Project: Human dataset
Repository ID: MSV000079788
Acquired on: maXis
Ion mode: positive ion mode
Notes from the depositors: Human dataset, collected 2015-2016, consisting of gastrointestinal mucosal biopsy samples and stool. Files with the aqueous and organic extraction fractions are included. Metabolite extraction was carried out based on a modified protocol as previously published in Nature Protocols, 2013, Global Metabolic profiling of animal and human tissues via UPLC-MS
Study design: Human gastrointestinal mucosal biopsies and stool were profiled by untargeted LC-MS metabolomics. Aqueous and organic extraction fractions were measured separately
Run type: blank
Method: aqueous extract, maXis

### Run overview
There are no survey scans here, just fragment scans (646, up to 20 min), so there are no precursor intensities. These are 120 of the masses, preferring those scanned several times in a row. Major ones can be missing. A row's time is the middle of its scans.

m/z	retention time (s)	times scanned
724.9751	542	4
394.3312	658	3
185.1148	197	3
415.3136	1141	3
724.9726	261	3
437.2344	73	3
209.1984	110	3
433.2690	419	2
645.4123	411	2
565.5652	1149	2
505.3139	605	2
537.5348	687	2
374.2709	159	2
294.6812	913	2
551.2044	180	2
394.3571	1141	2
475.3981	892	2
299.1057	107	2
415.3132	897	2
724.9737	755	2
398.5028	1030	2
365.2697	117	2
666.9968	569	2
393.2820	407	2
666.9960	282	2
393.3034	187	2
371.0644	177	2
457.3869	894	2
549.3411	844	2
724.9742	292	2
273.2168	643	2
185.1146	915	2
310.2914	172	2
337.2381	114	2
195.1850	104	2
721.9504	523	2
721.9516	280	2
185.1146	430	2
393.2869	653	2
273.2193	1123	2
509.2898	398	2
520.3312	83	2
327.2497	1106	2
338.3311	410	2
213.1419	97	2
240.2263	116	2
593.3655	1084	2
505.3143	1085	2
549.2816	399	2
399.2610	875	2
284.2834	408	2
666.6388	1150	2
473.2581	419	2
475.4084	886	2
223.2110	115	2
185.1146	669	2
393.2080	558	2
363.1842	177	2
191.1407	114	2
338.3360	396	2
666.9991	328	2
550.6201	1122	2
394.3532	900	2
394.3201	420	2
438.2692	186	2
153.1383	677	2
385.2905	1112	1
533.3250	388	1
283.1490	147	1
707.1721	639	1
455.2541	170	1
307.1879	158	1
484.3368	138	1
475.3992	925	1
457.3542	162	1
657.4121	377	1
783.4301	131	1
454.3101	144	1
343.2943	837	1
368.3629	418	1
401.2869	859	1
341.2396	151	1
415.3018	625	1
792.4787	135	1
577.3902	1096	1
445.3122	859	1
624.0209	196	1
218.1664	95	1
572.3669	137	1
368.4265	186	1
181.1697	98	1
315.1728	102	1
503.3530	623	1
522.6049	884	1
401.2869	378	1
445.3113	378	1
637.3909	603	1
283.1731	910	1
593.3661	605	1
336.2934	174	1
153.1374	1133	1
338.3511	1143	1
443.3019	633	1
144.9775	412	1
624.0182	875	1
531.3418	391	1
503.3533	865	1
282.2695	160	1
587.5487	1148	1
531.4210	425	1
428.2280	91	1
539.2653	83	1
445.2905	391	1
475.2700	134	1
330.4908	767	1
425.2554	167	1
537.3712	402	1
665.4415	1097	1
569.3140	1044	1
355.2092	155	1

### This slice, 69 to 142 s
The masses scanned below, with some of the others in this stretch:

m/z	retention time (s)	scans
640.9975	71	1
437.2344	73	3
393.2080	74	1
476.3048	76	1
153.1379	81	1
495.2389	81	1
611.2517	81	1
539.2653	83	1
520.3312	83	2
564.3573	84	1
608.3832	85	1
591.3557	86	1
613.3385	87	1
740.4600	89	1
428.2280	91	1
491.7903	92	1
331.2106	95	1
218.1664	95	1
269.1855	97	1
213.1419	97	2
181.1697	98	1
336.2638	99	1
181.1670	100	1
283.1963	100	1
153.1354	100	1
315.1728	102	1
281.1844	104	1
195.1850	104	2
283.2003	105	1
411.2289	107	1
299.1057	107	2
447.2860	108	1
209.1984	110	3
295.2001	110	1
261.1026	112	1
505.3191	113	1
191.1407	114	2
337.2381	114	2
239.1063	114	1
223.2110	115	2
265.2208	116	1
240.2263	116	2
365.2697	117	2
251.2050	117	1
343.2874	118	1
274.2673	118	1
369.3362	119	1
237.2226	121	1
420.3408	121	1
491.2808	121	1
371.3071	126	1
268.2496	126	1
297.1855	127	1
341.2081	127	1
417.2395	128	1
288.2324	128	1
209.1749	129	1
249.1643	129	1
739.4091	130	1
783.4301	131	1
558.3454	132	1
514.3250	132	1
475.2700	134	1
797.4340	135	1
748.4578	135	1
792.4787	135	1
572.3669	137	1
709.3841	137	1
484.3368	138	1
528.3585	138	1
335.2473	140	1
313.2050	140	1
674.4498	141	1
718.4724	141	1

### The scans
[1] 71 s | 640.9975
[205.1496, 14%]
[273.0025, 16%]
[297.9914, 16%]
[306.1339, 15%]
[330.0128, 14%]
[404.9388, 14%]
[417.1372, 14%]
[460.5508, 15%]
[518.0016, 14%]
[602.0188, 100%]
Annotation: Tentative composition C22H19BrN8NaO5S2+.

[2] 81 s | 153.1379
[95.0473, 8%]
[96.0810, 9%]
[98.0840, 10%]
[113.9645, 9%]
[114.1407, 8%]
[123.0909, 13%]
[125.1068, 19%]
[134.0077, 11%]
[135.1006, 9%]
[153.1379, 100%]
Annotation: Ion formula C9H17N2+; adduct and structure open. Class: Azepanes.
Assigned peaks: 96.0810 C6H10N+; 123.0909 C7H11N2+; 125.1068 C7H13N2+; 153.1379 C9H17N2+ precursor

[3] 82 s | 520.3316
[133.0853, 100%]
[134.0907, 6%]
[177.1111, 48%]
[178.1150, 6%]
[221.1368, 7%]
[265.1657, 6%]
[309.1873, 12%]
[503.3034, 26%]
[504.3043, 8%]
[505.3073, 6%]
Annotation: Likely undecaethylene glycol, OCCOCCOCCOCCOCCOCCOCCOCCOCCOCCOCCO (C22H46O12, [M+NH4]+). Class: Organooxygen compounds.
Assigned peaks: 133.0853 C6H13O3+ from *CCOCCOCCO; 177.1111 C8H17O4+ from *CCOCCOCCOCCO; 221.1368 C10H21O5+ from *CCOCCOCCOCCOCCO; 503.3034 C22H47O12+
Candidates for C22H46O12 [M+NH4]+, with the chance of each: undecaethylene glycol, OCCOCCOCCOCCOCCOCCOCCOCCOCCOCCOCCO 0.85; something else 0.15

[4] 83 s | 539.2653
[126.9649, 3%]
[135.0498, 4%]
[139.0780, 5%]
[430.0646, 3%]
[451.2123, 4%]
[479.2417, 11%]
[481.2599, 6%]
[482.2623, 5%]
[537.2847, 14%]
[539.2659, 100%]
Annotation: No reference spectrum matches. Formula: undetermined. Losses from the precursor: C2H4O2 to 479.2417.

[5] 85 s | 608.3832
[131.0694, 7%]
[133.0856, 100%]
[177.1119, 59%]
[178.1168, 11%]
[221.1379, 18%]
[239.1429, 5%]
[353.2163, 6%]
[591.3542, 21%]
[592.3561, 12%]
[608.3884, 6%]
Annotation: Likely HO-PEG13-OH, OCCOCCOCCOCCOCCOCCOCCOCCOCCOCCOCCOCCOCCO (C26H54O14, [M+NH4]+). Class: Organooxygen compounds.
Assigned peaks: 131.0694 C6H11O3+; 133.0856 C6H13O3+ from *CCOCCOCCO; 177.1119 C8H17O4+ from *CCOCCOCCOCCO; 221.1379 C10H21O5+ from *CCOCCOCCOCCOCCO; 239.1429 C17H19O+; 591.3542 C26H55O14+; 592.3561 C25H54NO14+; 608.3884 C26H58NO14+ precursor
Candidates for C26H54O14 [M+NH4]+, with the chance of each: HO-PEG13-OH, OCCOCCOCCOCCOCCOCCOCCOCCOCCOCCOCCOCCOCCO 0.71; something else 0.29

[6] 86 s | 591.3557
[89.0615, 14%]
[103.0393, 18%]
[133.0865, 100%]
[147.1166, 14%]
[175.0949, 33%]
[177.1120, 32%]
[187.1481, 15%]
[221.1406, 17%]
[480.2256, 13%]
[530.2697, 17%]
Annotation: Comes out with scan 5, and the two masses fit one molecule, C26H54O14, as [M+NH4]+ there and [M+H]+ here. That would make the ion C26H55O14+.

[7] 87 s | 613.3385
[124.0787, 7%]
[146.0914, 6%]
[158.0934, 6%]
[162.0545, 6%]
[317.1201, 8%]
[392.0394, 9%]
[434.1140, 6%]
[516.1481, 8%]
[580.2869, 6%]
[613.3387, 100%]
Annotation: Appears at about the same time as scan 5, and the two masses fit one molecule, C26H54O14, as [M+NH4]+ there and [M+Na]+ here. That would make the ion C26H54NaO14+.

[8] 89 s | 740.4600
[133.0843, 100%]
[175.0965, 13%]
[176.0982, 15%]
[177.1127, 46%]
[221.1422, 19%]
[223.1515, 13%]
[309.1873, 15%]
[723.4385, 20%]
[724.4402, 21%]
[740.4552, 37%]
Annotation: Likely HO-PEG16-OH, OCCOCCOCCOCCOCCOCCOCCOCCOCCOCCOCCOCCOCCOCCOCCOCCO (C32H66O17, [M+NH4]+). Class: Organooxygen compounds.
Assigned peaks: 133.0843 C6H13O3+ from *CCOCCOCCO; 175.0965 C8H15O4+; 177.1127 C8H17O4+ from *CCOCCOCCOCCO; 223.1515 C10H23O5+ from *CCOCCOCCOCCOCCO; 309.1873 C14H29O7+ from *CCOCCOCCOCCOCCOCCOCCO; 723.4385 C32H67O17+; 740.4552 C32H70NO17+ precursor
Candidates for C32H66O17 [M+NH4]+, with the chance of each: HO-PEG16-OH, OCCOCCOCCOCCOCCOCCOCCOCCOCCOCCOCCOCCOCCOCCOCCOCCO 0.85; something else 0.15

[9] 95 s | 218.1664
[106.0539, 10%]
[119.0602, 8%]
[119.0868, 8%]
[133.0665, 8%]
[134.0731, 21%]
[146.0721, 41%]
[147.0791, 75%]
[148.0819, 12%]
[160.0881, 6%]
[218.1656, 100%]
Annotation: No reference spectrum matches. Formula: undetermined.

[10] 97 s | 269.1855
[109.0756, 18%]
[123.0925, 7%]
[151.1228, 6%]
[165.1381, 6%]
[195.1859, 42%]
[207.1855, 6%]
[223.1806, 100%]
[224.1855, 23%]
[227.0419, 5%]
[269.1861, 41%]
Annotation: Likely formula C14H24N2O3 ([M+H]+, ion C14H25N2O3+).
Assigned peaks: 109.0756 C6H9N2+; 123.0925 C7H11N2+; 151.1228 C9H15N2+; 165.1381 C10H17N2+; 195.1859 C12H23N2+; 207.1855 C13H23N2+; 223.1806 C13H23N2O+; 269.1861 C14H25N2O3+ precursor

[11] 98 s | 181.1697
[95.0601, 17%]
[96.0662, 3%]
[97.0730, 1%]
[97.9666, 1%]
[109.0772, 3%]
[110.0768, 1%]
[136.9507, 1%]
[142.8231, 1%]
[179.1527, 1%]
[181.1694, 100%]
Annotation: Likely formula C11H20N2 ([M+H]+, ion C11H21N2+).
Assigned peaks: 95.0601 C5H7N2+; 181.1694 C11H21N2+ precursor

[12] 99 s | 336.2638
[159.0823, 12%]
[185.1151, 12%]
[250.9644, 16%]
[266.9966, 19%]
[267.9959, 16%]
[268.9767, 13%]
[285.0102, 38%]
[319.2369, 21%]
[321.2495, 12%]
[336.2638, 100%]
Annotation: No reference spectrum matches. Formula: undetermined. Losses from the precursor: NH3 to 319.2369.

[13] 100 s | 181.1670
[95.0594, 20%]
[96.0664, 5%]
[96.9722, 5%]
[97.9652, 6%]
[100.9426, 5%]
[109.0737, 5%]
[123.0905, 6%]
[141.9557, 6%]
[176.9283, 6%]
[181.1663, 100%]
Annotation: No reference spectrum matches. Formula: undetermined.

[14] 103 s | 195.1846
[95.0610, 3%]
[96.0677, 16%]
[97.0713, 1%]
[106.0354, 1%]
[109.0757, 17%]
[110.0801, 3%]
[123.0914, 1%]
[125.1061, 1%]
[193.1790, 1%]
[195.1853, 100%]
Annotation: Ion formula C12H23N2+; adduct and structure open.
Assigned peaks: 95.0610 C5H7N2+; 109.0757 C6H9N2+; 123.0914 C7H11N2+; 125.1061 C7H13N2+

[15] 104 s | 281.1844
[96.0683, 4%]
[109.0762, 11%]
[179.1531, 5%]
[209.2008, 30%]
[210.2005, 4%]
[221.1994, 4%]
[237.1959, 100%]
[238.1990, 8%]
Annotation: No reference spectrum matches. Ranked ion formulas (unconfirmed): C15H25N2O3+, score 0.45. Losses from the precursor: CO2 to 237.1959. Small ions: 109.0762 C6H9N2+.

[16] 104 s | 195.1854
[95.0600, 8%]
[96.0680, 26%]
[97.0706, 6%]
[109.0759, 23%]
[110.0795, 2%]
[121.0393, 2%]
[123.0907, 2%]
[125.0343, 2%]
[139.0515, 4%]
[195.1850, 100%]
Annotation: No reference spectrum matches. Ranked ion formulas (unconfirmed): C12H23N2+, score 0.30. Small ions: 109.0759 C6H9N2+, 95.0600 C5H7N2+.

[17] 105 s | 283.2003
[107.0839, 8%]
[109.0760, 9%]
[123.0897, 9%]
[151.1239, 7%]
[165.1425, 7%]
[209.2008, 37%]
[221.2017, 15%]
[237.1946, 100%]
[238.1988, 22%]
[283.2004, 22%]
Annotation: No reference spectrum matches. Ranked ion formulas (unconfirmed): C15H27N2O3+, score 0.94. The first would be C15H26N2O3 as [M+H]+. If C15H27N2O3+: fragment formulas: 237.1946 C14H25N2O+, 221.2017 C14H25N2+, 209.2008 C13H25N2+, 151.1239 C9H15N2+, 109.0760 C6H9N2+, 107.0839 C8H11+. Losses from the precursor: CH2O2 to 237.1946, C2H2O3 to 209.2008.

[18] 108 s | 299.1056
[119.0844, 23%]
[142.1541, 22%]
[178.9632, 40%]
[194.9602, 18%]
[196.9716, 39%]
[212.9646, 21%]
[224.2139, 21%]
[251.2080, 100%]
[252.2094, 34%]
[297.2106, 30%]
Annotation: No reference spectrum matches. Formula: undetermined.

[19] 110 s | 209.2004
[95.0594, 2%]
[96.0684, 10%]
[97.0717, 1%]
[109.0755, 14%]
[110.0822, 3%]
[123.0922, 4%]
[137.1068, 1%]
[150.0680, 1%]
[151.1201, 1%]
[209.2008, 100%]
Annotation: Ion C13H25N2+; neutral C13H24N2, RDBE 3; structure open.
Assigned peaks: 95.0594 C5H7N2+; 109.0755 C6H9N2+; 123.0922 C7H11N2+; 137.1068 C8H13N2+; 209.2008 C13H25N2+ precursor

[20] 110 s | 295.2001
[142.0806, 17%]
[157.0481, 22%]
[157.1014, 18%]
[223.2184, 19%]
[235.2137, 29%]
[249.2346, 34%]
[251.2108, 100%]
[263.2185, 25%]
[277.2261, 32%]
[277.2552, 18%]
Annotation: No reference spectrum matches. Formula: undetermined. Losses from the precursor: CO2 to 251.2108.

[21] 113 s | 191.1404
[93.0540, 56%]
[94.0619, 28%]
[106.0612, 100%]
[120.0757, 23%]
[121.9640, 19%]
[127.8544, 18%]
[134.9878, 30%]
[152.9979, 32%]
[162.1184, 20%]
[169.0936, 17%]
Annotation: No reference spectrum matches. Formula: undetermined. Small ions: 93.0540 C3H9O3+.

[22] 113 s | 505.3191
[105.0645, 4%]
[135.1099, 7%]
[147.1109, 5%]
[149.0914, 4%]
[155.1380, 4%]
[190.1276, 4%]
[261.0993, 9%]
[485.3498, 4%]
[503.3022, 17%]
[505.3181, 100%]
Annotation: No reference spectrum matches. Formula: undetermined. Small ions: 105.0645 C3H9N2O2+.

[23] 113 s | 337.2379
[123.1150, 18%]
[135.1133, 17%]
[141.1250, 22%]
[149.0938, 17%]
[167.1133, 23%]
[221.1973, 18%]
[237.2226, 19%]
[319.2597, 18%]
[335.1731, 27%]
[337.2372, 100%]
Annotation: Tentative composition C20H33O4+. Much of the strong signal is not assigned to this ion.

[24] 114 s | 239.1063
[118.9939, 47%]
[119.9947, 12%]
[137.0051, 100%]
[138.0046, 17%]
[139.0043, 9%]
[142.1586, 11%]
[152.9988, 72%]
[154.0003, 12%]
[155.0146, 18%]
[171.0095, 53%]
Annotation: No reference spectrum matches. Formula: undetermined.

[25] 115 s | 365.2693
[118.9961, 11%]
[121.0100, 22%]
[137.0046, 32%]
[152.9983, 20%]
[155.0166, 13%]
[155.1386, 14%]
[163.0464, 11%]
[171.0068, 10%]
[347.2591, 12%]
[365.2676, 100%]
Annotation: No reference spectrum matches. Formula: undetermined. Losses from the precursor: H2O to 347.2591.

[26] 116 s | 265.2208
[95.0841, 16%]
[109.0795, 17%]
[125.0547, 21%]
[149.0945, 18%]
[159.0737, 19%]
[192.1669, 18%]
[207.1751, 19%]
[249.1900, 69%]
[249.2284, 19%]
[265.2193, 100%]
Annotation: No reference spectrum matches. Formula: undetermined.

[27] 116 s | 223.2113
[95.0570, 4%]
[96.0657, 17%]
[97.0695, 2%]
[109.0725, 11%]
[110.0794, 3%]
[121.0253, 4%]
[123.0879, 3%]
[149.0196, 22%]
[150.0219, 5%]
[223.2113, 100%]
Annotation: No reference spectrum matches. Formula: undetermined.

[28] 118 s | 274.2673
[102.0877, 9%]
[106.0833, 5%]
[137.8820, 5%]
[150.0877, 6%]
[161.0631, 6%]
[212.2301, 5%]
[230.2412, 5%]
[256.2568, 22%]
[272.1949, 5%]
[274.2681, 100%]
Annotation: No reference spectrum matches. Formula: undetermined. Losses from the precursor: H2O to 256.2568.

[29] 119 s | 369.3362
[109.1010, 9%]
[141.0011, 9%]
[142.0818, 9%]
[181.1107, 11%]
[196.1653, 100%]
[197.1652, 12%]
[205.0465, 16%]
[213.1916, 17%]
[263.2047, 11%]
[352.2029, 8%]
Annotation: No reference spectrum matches. Formula: undetermined. Small ions: 109.1010 C8H13+.

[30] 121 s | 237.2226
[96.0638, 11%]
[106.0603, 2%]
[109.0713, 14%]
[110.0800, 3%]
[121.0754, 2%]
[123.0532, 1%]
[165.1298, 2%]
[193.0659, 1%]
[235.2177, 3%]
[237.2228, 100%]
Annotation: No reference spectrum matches. Formula: undetermined.

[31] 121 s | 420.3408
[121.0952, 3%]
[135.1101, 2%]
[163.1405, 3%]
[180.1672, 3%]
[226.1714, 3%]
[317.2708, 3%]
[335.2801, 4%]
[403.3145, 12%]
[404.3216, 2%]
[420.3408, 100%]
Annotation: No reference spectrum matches. Ranked ion formulas (unconfirmed): C21H46N3O5+, score 0.43. Losses from the precursor: NH3 to 403.3145.

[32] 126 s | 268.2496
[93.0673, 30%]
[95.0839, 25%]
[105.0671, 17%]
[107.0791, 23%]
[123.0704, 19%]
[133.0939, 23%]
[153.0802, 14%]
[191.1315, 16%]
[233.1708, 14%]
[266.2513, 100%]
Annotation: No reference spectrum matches. Formula: undetermined.

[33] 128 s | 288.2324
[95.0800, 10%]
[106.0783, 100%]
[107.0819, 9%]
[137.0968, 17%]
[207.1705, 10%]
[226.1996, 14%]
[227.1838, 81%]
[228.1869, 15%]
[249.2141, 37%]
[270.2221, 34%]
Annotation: Likely formula C19H29NO ([M+H]+, ion C19H30NO+).

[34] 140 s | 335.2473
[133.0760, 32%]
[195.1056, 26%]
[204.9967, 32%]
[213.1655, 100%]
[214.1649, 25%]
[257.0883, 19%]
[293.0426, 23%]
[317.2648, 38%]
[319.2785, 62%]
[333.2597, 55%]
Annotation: Tentative composition C23H31N2+.

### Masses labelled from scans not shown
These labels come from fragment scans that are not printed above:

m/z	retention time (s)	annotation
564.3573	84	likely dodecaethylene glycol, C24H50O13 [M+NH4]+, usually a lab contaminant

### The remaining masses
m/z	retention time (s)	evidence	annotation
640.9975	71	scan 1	tentatively C22H19BrN8NaO5S2+
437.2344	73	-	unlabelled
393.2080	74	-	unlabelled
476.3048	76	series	likely a PEG-type polymer or detergent, in a series with steps of C2H4O
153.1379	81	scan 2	C9H17N2+
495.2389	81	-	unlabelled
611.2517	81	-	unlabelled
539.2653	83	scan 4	unlabelled
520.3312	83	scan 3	likely undecaethylene glycol, C22H46O12 [M+NH4]+, usually a lab contaminant
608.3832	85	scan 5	likely HO-PEG13-OH, C26H54O14 [M+NH4]+, usually a lab contaminant
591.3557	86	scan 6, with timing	probably [M+H]+ of the molecule that gives 608.3832 (likely HO-PEG13-OH), usually a lab contaminant
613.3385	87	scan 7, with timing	probably [M+Na]+ of the molecule that gives 608.3832 (likely HO-PEG13-OH), usually a lab contaminant
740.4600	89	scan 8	likely HO-PEG16-OH, C32H66O17 [M+NH4]+, usually a lab contaminant
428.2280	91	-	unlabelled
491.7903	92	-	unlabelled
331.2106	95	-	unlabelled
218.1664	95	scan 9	unlabelled
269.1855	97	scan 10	probably C14H24N2O3 [M+H]+
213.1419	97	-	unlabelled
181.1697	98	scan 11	probably C11H20N2 [M+H]+
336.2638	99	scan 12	unlabelled
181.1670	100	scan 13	unlabelled
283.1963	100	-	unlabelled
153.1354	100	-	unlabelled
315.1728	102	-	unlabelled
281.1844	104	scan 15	unlabelled
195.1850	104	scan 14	C12H23N2+
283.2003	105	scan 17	unlabelled
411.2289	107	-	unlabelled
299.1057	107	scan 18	unlabelled
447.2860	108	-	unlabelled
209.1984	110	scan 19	C13H25N2+
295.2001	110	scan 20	unlabelled
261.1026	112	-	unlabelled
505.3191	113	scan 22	unlabelled
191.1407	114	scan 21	unlabelled
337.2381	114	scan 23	tentatively C20H33O4+ (the spectrum may be mixed)
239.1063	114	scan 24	unlabelled
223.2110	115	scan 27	unlabelled
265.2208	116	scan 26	unlabelled
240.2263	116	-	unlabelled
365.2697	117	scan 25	unlabelled
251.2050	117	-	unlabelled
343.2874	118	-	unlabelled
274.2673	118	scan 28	unlabelled
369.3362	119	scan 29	unlabelled
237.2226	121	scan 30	unlabelled
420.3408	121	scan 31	unlabelled
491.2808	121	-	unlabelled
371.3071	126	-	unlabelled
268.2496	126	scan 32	unlabelled
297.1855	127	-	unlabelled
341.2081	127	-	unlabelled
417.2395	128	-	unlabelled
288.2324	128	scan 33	probably C19H29NO [M+H]+
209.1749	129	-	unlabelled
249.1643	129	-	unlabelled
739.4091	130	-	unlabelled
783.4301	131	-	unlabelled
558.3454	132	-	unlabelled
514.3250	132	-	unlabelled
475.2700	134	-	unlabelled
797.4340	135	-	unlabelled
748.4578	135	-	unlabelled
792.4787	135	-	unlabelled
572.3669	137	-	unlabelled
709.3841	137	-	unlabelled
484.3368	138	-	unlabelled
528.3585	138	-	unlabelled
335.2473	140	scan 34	tentatively C23H31N2+
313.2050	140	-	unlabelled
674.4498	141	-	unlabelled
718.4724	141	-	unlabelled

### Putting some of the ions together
- At 85 s, 3 masses probably come from one molecule, likely HO-PEG13-OH (C26H54O14), usually a lab contaminant: 608.3832 [M+NH4]+, 591.3557 [M+H]+ and 613.3385 [M+Na]+.